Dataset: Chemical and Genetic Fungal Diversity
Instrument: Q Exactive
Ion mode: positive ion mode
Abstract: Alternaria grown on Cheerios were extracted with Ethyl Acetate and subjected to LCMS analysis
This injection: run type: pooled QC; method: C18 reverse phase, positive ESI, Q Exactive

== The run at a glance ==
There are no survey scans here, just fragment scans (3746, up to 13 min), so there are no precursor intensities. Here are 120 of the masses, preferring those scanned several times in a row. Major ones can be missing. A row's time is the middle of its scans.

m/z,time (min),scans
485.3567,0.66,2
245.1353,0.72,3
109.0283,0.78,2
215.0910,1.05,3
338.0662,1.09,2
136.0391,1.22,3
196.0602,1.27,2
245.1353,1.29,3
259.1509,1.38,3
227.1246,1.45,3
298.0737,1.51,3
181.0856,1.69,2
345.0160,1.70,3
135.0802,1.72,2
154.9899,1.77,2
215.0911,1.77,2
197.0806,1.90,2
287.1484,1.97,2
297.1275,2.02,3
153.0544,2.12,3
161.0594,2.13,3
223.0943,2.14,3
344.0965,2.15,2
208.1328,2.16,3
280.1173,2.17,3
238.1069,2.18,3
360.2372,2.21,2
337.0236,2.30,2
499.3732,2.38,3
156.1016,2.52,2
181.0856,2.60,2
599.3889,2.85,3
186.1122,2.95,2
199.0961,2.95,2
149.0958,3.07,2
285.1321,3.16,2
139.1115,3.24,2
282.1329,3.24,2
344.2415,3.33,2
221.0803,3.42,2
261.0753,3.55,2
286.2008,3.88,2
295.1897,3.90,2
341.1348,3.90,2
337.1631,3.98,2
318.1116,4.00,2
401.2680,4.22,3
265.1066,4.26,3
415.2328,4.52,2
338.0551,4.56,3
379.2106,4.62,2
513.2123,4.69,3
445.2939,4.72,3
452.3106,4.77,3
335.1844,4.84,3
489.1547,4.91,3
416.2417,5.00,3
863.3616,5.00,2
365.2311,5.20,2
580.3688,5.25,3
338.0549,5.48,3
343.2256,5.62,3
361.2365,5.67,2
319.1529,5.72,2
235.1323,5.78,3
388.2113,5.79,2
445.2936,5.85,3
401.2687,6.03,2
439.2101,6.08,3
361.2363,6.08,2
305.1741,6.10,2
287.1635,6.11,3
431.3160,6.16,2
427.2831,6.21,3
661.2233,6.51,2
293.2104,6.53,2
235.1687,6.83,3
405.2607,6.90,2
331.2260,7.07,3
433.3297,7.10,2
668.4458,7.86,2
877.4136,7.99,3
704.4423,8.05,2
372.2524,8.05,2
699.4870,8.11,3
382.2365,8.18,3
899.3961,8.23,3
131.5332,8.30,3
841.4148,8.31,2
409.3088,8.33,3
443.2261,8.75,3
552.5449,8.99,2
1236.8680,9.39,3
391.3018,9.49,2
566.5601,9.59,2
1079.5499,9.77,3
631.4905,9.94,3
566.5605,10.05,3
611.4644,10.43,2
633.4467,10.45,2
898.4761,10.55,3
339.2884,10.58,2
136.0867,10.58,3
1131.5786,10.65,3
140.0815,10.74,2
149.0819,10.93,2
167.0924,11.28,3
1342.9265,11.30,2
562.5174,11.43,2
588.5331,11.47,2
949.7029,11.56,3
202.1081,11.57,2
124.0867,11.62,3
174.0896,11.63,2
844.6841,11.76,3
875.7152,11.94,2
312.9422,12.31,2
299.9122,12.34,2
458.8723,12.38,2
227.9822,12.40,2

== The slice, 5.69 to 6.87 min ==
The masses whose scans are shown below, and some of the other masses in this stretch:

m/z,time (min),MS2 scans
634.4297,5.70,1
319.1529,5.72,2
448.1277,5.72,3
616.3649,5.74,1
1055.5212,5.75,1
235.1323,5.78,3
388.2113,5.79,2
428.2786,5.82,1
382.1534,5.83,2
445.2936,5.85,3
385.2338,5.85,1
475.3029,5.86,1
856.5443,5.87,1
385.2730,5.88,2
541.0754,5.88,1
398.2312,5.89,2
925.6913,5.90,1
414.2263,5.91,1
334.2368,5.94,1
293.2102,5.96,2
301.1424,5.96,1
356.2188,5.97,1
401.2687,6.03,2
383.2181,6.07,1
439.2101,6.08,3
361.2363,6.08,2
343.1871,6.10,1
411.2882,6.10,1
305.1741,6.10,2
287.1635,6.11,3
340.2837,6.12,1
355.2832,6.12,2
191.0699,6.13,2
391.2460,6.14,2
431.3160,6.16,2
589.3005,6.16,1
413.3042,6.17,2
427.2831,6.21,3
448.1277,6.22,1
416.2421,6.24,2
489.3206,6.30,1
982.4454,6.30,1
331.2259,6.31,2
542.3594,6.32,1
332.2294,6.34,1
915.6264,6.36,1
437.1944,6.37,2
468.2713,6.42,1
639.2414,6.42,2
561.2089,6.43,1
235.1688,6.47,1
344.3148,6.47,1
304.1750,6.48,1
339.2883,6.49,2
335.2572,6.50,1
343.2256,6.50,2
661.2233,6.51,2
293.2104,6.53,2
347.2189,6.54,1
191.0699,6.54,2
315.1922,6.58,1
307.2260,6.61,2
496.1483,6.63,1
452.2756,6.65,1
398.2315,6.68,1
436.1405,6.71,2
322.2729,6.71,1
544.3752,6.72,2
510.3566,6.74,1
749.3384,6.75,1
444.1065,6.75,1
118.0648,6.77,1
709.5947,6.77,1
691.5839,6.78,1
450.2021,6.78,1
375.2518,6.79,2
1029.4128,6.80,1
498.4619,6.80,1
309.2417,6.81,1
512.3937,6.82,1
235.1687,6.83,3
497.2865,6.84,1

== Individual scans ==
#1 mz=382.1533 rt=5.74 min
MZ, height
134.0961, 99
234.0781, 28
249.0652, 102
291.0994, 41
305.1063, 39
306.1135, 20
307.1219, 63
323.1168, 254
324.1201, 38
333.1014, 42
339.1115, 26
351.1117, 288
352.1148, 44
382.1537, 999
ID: Likely Benzomalvin-A, CN1C(=O)c2ccccc2-n2c(nc3ccccc3c2=O)C1Cc1ccccc1 (C24H19N3O2, [M+H]+). (p = 0.87).
Peak assignments:
134.0961 = C9H12N+
249.0652 = C15H9N2O2+
291.0994 = C17H13N3O2+•
305.1063 = C22H13N2+
307.1219 = C22H15N2+
323.1168 = C22H15N2O+
333.1014 = C23H13N2O+
339.1115 = C22H15N2O2+
351.1117 = C23H15N2O2+
382.1537 = precursor
Structure candidates for C24H19N3O2 [M+H]+, most likely first:
Benzomalvin-A, CN1C(=O)c2ccccc2-n2c(nc3ccccc3c2=O)C1Cc1ccccc1: 87%
none of these: 13%

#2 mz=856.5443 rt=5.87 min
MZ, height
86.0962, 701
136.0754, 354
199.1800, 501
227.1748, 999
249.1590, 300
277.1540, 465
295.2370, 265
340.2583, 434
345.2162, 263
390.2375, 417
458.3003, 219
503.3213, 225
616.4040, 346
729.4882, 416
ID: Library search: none. Formula: undetermined. Fragments with one fitting formula: 136.0754 C8H10NO+, 86.0962 C5H12N+.

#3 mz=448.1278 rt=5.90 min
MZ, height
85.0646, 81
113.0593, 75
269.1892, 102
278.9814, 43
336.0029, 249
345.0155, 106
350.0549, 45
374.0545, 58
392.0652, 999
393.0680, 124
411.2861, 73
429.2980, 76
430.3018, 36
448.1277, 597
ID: Reads as metal adduct ion. (p = 0.50)

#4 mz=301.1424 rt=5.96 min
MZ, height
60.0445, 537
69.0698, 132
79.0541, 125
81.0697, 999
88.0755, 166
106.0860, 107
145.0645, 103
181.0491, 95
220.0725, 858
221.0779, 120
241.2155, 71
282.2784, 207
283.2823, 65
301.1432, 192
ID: C18H21O4+; most likely C18H20O4 as [M+H]+. No structure assigned. This scan alone may not settle the call. (p = 0.75).
Peak assignments:
69.0698 = C5H9+
79.0541 = C6H7+
81.0697 = C6H9+
145.0645 = C10H9O+
181.0491 = C9H9O4+
220.0725 = C12H12O4+•
301.1432 = precursor

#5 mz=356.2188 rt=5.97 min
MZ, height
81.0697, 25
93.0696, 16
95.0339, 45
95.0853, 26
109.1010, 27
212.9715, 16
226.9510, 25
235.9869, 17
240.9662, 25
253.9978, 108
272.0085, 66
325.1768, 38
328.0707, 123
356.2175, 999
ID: Composition C20H31NNaO3+; not identified further. This ion alone may not settle the call.

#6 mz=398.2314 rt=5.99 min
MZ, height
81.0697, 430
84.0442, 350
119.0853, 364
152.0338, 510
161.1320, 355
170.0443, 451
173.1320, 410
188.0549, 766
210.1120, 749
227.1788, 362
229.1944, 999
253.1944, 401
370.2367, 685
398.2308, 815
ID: C24H32NO4+; most likely C24H31NO4 as [M+H]+. No structure assigned. (p = 0.88).
Peak assignments:
81.0697 = C6H9+
84.0442 = C4H6NO+
119.0853 = C9H11+
152.0338 = C7H6NO3+
161.1320 = C12H17+
170.0443 = C7H8NO4+
173.1320 = C13H17+
210.1120 = C11H16NO3+
227.1788 = C17H23+
229.1944 = C17H25+
253.1944 = C19H25+
370.2367 = C23H32NO3+
398.2308 = precursor
Structure candidates for C24H31NO4 [M+H]+, most likely first:
Altercrasin E, CC=CC1C=C2C=CC3CC(C)CCC3C2(C)C(=O)C12C(=O)NC(C(C)O)C2=O: 15%
CC=CC=CC1C=CC2CC(C)C=CC2C1(C)C(O)=C1C(=O)NC(C(C)O)C1=O (in silico): 10%
none of these: 75%

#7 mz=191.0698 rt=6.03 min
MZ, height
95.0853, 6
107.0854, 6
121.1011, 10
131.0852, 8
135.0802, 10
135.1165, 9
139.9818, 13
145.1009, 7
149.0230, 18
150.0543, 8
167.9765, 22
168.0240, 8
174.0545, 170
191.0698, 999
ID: Likely calcium adduct ion: CaC5H15N2O3+. (p = 0.57)

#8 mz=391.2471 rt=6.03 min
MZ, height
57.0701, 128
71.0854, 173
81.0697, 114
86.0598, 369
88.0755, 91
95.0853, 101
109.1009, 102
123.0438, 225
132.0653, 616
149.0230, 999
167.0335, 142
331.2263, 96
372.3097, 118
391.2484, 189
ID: C23H35O5+; most likely C23H34O5 as [M+H]+. No structure assigned. (p = 0.81).
Peak assignments:
57.0701 = C4H9+
71.0854 = C5H11+
81.0697 = C6H9+
95.0853 = C7H11+
109.1009 = C8H13+
123.0438 = C7H7O2+
149.0230 = C8H5O3+
167.0335 = C8H7O4+
331.2263 = C21H31O3+
391.2484 = precursor

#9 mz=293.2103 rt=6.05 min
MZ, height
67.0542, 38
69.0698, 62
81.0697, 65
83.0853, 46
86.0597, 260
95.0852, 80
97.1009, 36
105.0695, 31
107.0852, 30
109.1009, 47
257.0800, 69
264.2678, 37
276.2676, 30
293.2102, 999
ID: Composition C18H29O3+; not identified further. (p = 0.99).
Peak assignments:
67.0542 = C5H7+
69.0698 = C5H9+
81.0697 = C6H9+
83.0853 = C6H11+
95.0852 = C7H11+
97.1009 = C7H13+
105.0695 = C8H9+
107.0852 = C8H11+
109.1009 = C8H13+
293.2102 = precursor

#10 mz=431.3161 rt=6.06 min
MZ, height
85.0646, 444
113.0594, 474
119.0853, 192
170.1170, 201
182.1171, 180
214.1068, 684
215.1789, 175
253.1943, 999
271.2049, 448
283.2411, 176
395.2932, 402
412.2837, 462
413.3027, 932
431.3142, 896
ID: Best ion formula, uncertain: C27H43O4+. (p = 0.81). Likely class: Steroids and steroid derivatives. May be an in-source fragment.
Peak assignments:
85.0646 = C5H9O+
113.0594 = C6H9O2+
119.0853 = C9H11+
215.1789 = C16H23+
253.1943 = C19H25+
271.2049 = C19H27O+
283.2411 = C21H31+
395.2932 = C27H39O2+
413.3027 = C27H41O3+
431.3142 = precursor

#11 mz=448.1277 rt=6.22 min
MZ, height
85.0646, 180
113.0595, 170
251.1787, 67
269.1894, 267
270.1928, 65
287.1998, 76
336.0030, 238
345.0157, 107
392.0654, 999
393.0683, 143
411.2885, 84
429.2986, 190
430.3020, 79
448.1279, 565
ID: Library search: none. Formula candidates: C18H28NO8P2+, score 0.26. Neutral losses: C4H8 to 392.0654. Fragments with one fitting formula: 113.0595 C6H9O2+, 85.0646 C5H9O+.

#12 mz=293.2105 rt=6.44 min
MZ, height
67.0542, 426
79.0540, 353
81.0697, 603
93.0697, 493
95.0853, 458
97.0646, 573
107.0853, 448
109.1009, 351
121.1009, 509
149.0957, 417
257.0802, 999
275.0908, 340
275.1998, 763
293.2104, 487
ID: Composition C18H29O3+; not identified further. (p = 1.00).
Peak assignments:
67.0542 = C5H7+
79.0540 = C6H7+
81.0697 = C6H9+
93.0697 = C7H9+
95.0853 = C7H11+
97.0646 = C6H9O+
107.0853 = C8H11+
109.1009 = C8H13+
121.1009 = C9H13+
149.0957 = C10H13O+
275.1998 = C18H27O2+
293.2104 = precursor

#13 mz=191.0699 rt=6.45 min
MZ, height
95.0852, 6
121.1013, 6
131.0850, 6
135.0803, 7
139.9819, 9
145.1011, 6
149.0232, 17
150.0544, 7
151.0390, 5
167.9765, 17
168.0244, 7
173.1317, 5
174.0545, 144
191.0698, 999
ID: Best ion formula, uncertain: C11H11O3+. This scan alone may not settle the call.

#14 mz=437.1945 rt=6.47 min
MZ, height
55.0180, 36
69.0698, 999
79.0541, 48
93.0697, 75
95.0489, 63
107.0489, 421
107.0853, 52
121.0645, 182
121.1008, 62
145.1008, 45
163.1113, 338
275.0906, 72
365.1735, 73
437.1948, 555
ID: Best ion formula, uncertain: C26H29O6+. (p = 0.56).
Peak assignments:
69.0698 = C5H9+
79.0541 = C6H7+
93.0697 = C7H9+
95.0489 = C6H7O+
107.0489 = C7H7O+
107.0853 = C8H11+
121.0645 = C8H9O+
121.1008 = C9H13+
145.1008 = C11H13+
163.1113 = C11H15O+
275.0906 = C15H15O5+
365.1735 = C23H25O4+
437.1948 = precursor

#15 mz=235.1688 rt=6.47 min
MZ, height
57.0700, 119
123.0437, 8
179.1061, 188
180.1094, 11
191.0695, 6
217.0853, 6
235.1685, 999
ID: Likely 3,5-Ditert-butyl-4-hydroxybenzaldehyde, CC(C)(C)c1cc(C=O)cc(C(C)(C)C)c1O (C15H22O2, [M+H]+). (p = 0.88).
Peak assignments:
57.0700 = C4H9+ (piece *C(C)(C)C)
123.0437 = C7H7O2+
179.1061 = C11H15O2+ (piece *c1cc(C=O)cc(C(C)(C)C)c1O)
235.1685 = precursor
Structure candidates for C15H22O2 [M+H]+, most likely first:
3,5-Ditert-butyl-4-hydroxybenzaldehyde, CC(C)(C)c1cc(C=O)cc(C(C)(C)C)c1O: 88%
3,5-Di-tert-butylsalicylaldehyde, CC(C)(C)c1cc(C=O)c(O)c(C(C)(C)C)c1: 6%
none of these: 6%

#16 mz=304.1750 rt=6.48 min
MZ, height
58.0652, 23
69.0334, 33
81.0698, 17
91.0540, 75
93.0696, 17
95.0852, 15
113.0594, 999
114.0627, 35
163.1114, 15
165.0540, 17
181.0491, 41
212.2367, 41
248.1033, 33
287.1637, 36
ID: Tentatively C=C(C)C(=O)OCCOCCOCCOC(=O)C(=C)C or a related isomer (C14H22O6, [M+NH4]+). (p = 0.52). Likely class: Carboxylic acids and derivatives.
Peak assignments:
91.0540 = C7H7+
113.0594 = C6H9O2+
Structure candidates for C14H22O6 [M+NH4]+, most likely first:
C=C(C)C(=O)OCCOCCOCCOC(=O)C(=C)C: 43%
none of these: 57%

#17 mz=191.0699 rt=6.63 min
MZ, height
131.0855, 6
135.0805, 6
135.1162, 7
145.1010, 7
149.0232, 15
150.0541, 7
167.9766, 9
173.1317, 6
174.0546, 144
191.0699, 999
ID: Best ion formula, uncertain: C11H11O3+. This scan alone may not settle the call.

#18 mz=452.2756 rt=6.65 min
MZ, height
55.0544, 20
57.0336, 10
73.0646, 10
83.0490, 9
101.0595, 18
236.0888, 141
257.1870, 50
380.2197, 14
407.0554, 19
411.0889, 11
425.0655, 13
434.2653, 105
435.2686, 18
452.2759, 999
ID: Tentatively Antibiotic PF 1052, CCC(C)C1C(=O)C(=C(O)C2C3C(C)CC(C)CC3C=CC2C2(C)OC2C)C(=O)N1C or a related isomer (C26H39NO4, [M+Na]+). (p = 0.66).
Peak assignments:
55.0544 = C4H7+
57.0336 = C3H5O+
73.0646 = C4H9O+
83.0490 = C5H7O+
101.0595 = C5H9O2+
236.0888 = C10H15NNaO4+
257.1870 = C16H26NaO+
434.2653 = C26H37NNaO3+
452.2759 = precursor

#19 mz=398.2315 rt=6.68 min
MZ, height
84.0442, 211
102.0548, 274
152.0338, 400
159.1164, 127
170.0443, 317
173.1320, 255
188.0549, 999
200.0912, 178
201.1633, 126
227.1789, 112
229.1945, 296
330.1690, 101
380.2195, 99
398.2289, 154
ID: C24H32NO4+; most likely C24H31NO4 as [M+H]+. No structure assigned. (p = 0.94). Likely class: Pyrrolines.
Peak assignments:
84.0442 = C4H6NO+
102.0548 = C4H8NO2+
152.0338 = C7H6NO3+
159.1164 = C12H15+
170.0443 = C7H8NO4+
173.1320 = C13H17+
200.0912 = C9H14NO4+
201.1633 = C15H21+
227.1789 = C17H23+
229.1945 = C17H25+
330.1690 = C19H24NO4+
398.2289 = precursor
Structure candidates for C24H31NO4 [M+H]+, most likely first:
Altercrasin E, CC=CC1C=C2C=CC3CC(C)CCC3C2(C)C(=O)C12C(=O)NC(C(C)O)C2=O: 15%
CC=CC=CC1C=CC2CC(C)C=CC2C1(C)C(O)=C1C(=O)NC(C(C)O)C1=O (in silico): 10%
none of these: 75%

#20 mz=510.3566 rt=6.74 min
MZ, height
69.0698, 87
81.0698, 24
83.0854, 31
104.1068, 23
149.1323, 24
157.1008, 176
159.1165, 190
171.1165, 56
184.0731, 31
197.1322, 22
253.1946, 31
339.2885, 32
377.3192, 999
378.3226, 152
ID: Best ion formula, uncertain: C32H48NO4+. (p = 0.88).
Peak assignments:
69.0698 = C5H9+
157.1008 = C12H13+
159.1165 = C12H15+
171.1165 = C13H15+
377.3192 = C28H41+

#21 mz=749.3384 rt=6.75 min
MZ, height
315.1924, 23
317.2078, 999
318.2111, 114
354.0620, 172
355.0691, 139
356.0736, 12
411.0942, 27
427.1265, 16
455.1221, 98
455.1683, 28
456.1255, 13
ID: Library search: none. Formula candidates: C40H53N4O6S2+, score 0.36.

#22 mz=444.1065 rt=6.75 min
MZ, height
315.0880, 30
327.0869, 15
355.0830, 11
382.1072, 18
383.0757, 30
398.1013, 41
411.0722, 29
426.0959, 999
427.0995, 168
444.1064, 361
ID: C25H18NO7+; most likely C25H17NO7 as [M+H]+. No structure assigned. (p = 0.74).
Peak assignments:
398.1013 = C24H16NO5+
426.0959 = C25H16NO6+
444.1064 = precursor
Structure candidates for C25H17NO7 [M+H]+, most likely first:
COc1ccc2c3c(n(-c4ccc(O)c(C(=O)O)c4)c(=O)c2c1OC)-c1ccccc1C3=O: 35%
none of these: 65%

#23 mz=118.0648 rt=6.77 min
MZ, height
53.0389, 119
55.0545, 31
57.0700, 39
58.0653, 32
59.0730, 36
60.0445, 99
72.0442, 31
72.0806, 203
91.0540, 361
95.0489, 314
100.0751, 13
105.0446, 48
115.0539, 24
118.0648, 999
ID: Best ion formula, uncertain: C8H8N+.

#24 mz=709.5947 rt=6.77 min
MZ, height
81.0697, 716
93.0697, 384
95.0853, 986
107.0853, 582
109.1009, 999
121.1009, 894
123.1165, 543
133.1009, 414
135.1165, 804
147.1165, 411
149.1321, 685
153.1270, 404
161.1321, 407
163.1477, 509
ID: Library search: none. Formula candidates: C43H81O7+, score 0.80. If right, neutral C43H80O7, [M+H]+. If C43H81O7+: assigned product ions: 163.1477 C12H19+, 161.1321 C12H17+, 153.1270 C10H17O+, 149.1321 C11H17+, 147.1165 C11H15+, 135.1165 C10H15+, 133.1009 C10H13+, 123.1165 C9H15+, 121.1009 C9H13+, 109.1009 C8H13+, 107.0853 C8H11+, 95.0853 C7H11+, 93.0697 C7H9+, 81.0697 C6H9+.

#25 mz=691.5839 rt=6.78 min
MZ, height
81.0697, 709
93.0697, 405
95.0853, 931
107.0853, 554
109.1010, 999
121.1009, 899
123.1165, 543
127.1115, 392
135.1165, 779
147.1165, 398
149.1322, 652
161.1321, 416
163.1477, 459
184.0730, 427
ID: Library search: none. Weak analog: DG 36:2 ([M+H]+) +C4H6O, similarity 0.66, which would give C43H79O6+. Formula candidates: C43H79O6+, score 0.60. If right, neutral C43H78O6, [M+H]+. If C43H79O6+: assigned ions: 163.1477 C12H19+, 161.1321 C12H17+, 149.1322 C11H17+, 147.1165 C11H15+, 135.1165 C10H15+, 127.1115 C8H15O+, 123.1165 C9H15+, 121.1009 C9H13+, 109.1010 C8H13+, 107.0853 C8H11+, 95.0853 C7H11+, 93.0697 C7H9+, 81.0697 C6H9+.

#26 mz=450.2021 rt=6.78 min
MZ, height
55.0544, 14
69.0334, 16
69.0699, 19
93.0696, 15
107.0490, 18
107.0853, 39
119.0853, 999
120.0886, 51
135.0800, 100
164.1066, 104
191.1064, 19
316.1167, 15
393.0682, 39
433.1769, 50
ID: Best ion formula, uncertain: C24H33ClNO5+. This ion alone may not settle the call. (p = 0.69).
Peak assignments:
119.0853 = C9H11+
135.0800 = C9H11O+
164.1066 = C10H14NO+
433.1769 = C24H30ClO5+

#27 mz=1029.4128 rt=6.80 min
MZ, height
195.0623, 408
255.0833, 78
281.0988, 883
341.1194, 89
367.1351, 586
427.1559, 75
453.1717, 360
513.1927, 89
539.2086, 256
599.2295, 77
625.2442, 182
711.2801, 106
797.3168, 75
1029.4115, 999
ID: C46H70NaO24+; most likely C46H70O24 as [M+Na]+. No structure assigned. (p = 0.90).
Peak assignments:
195.0623 = C8H12NaO4+
255.0833 = C10H16NaO6+
281.0988 = C12H18NaO6+
341.1194 = C14H22NaO8+
367.1351 = C16H24NaO8+
427.1559 = C18H28NaO10+
453.1717 = C20H30NaO10+
513.1927 = C22H34NaO12+
599.2295 = C26H40NaO14+
625.2442 = C28H42NaO14+
711.2801 = C32H48NaO16+
797.3168 = C36H54NaO18+
1029.4115 = precursor
Structure candidates for C46H70O24 [M+Na]+, most likely first:
CC(=O)OC(C)CC(=O)OC(C)CC(=O)OC(C)CC(=O)OC(C)CC(=O)OC(C)CC(=O)OC(C)CC(=O)OC(C)CC(=O)OC(C)CC(=O)OC(C)CC(=O)OC(C)CC(=O)OC(C)CC(=O)O (in silico): 22%
none of these: 78%

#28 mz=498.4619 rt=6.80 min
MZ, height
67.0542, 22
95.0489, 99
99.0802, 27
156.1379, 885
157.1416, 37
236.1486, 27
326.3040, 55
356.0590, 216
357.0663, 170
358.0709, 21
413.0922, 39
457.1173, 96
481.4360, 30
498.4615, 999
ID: Best ion formula, uncertain: C29H60N3O3+. (p = 0.51).
Peak assignments:
95.0489 = C6H7O+
156.1379 = C9H18NO+
326.3040 = C20H40NO2+
498.4615 = precursor

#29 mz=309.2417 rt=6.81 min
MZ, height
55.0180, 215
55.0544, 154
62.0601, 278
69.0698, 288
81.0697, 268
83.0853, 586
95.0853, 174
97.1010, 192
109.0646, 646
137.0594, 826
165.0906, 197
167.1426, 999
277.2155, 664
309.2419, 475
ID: C19H33O3+; most likely C19H32O3 as [M+H]+. No structure assigned. (p = 0.82).
Peak assignments:
55.0180 = C3H3O+
55.0544 = C4H7+
69.0698 = C5H9+
81.0697 = C6H9+
83.0853 = C6H11+
95.0853 = C7H11+
97.1010 = C7H13+
109.0646 = C7H9O+
137.0594 = C8H9O2+
165.0906 = C10H13O2+
167.1426 = C11H19O+
277.2155 = C18H29O2+
309.2419 = precursor

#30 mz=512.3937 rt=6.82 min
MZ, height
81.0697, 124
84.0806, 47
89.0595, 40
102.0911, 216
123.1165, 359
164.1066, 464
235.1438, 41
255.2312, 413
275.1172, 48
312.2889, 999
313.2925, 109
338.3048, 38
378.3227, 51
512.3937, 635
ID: C29H54NO6+; most likely C29H53NO6 as [M+H]+. No structure assigned. (p = 0.73).
Peak assignments:
81.0697 = C6H9+
84.0806 = C5H10N+
102.0911 = C5H12NO+
123.1165 = C9H15+
164.1066 = C10H14NO+
255.2312 = C16H31O2+
312.2889 = C19H38NO2+
512.3937 = precursor
Structure candidates for C29H53NO6 [M+H]+, most likely first:
CCCCCCCCCCCCCC(=O)OCCN1C(C)(C)CC(OC(=O)CCC(=O)O)CC1(C)C (in silico): 17%
none of these: 83%

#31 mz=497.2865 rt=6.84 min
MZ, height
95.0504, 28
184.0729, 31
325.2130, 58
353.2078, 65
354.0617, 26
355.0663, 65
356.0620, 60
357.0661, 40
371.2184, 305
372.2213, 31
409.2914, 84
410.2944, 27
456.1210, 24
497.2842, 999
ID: C28H42NaO6+; most likely C28H42O6 as [M+Na]+. No structure assigned. (p = 0.79). Likely class: Prenol lipids. This scan alone may not settle the call.
Peak assignments:
325.2130 = C20H30NaO2+
353.2078 = C21H30NaO3+
371.2184 = C21H32NaO4+
497.2842 = precursor

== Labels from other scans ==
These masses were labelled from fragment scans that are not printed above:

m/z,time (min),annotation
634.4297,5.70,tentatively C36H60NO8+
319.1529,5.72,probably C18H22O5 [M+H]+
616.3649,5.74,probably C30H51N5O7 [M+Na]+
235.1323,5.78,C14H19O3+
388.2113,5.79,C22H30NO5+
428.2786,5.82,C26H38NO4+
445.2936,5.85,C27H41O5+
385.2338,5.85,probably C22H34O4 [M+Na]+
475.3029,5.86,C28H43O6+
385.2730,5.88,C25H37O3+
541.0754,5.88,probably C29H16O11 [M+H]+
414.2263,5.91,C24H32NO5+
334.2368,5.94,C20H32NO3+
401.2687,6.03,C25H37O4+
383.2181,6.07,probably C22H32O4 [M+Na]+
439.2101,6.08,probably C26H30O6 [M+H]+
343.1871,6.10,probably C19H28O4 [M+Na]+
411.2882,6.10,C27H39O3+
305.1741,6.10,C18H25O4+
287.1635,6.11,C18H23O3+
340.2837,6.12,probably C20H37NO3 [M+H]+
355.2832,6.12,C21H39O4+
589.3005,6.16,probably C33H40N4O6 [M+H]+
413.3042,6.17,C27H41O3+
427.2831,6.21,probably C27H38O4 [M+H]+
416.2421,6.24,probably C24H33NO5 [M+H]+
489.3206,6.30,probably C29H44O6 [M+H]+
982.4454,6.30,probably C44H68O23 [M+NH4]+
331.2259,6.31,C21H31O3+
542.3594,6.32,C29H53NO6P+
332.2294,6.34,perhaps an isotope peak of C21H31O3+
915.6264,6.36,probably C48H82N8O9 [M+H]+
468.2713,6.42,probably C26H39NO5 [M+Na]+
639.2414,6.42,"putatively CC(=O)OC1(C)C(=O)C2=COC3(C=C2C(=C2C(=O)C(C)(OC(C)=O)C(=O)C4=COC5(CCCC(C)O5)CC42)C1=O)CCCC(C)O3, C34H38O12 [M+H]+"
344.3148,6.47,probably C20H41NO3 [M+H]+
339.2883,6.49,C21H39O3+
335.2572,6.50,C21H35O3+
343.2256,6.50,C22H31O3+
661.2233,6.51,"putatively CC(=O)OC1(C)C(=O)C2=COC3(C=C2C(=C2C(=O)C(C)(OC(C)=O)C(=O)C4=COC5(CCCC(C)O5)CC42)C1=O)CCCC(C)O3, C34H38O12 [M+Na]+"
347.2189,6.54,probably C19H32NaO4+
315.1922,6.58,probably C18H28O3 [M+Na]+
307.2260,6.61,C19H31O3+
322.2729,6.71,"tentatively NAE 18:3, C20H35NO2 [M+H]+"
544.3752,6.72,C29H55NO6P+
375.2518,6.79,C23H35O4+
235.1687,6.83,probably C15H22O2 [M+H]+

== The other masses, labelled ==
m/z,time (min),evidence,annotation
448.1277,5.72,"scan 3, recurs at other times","probably a metal adduct ion (perhaps background, or a peak's tail)"
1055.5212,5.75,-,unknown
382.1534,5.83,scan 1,"likely Benzomalvin-A, C24H19N3O2 [M+H]+"
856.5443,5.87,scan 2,unknown
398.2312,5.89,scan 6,probably C24H31NO4 [M+H]+
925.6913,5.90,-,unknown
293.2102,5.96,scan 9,C18H29O3+
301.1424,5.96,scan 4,probably C18H20O4 [M+H]+
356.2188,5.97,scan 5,probably C20H31NNaO3+
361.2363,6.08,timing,probably [M+H]+ of the molecule that gives 383.2181 (C22H32O4)
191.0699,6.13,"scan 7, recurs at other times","probably a calcium adduct ion (perhaps background, or a peak's tail)"
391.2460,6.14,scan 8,probably C23H34O5 [M+H]+
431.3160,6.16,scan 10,tentatively C27H43O4+
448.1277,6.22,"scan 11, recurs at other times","unknown (perhaps background, or a peak's tail)"
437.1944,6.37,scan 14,tentatively C26H29O6+
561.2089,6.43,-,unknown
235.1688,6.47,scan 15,"likely 3,5-Ditert-butyl-4-hydroxybenzaldehyde, C15H22O2 [M+H]+, usually a lab contaminant"
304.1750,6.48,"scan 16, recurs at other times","tentatively C=C(C)C(=O)OCCOCCOCCOC(=O)C(=C)C or an isomer, C14H22O6 [M+NH4]+, usually a lab contaminant (perhaps background, or a peak's tail)"
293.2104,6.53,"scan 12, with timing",probably [M+H]+ of the molecule that gives 315.1922 (C18H28O3)
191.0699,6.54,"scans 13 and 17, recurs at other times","tentatively C11H11O3+ (perhaps background, or a peak's tail)"
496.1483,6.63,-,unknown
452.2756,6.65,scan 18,"tentatively Antibiotic PF 1052 or an isomer, C26H39NO4 [M+Na]+"
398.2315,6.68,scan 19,probably C24H31NO4 [M+H]+
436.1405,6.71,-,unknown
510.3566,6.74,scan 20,tentatively C32H48NO4+
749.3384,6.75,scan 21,unknown
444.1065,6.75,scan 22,probably C25H17NO7 [M+H]+
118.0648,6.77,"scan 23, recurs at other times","tentatively C8H8N+ (perhaps background, or a peak's tail)"
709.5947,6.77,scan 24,unknown
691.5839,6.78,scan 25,unknown
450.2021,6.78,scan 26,tentatively C24H33ClNO5+
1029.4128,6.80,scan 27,probably C46H70O24 [M+Na]+
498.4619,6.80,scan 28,tentatively C29H60N3O3+
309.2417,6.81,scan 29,probably C19H32O3 [M+H]+
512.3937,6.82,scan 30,probably C29H53NO6 [M+H]+
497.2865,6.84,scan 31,probably C28H42O6 [M+Na]+

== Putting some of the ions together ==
- At 6.07 min, 2 masses probably come from one molecule, C22H32O4: 383.2181 [M+Na]+ and 361.2363 [M+H]+.
- At 6.58 min, 2 masses probably come from one molecule, C18H28O3: 315.1922 [M+Na]+ and 293.2104 [M+H]+.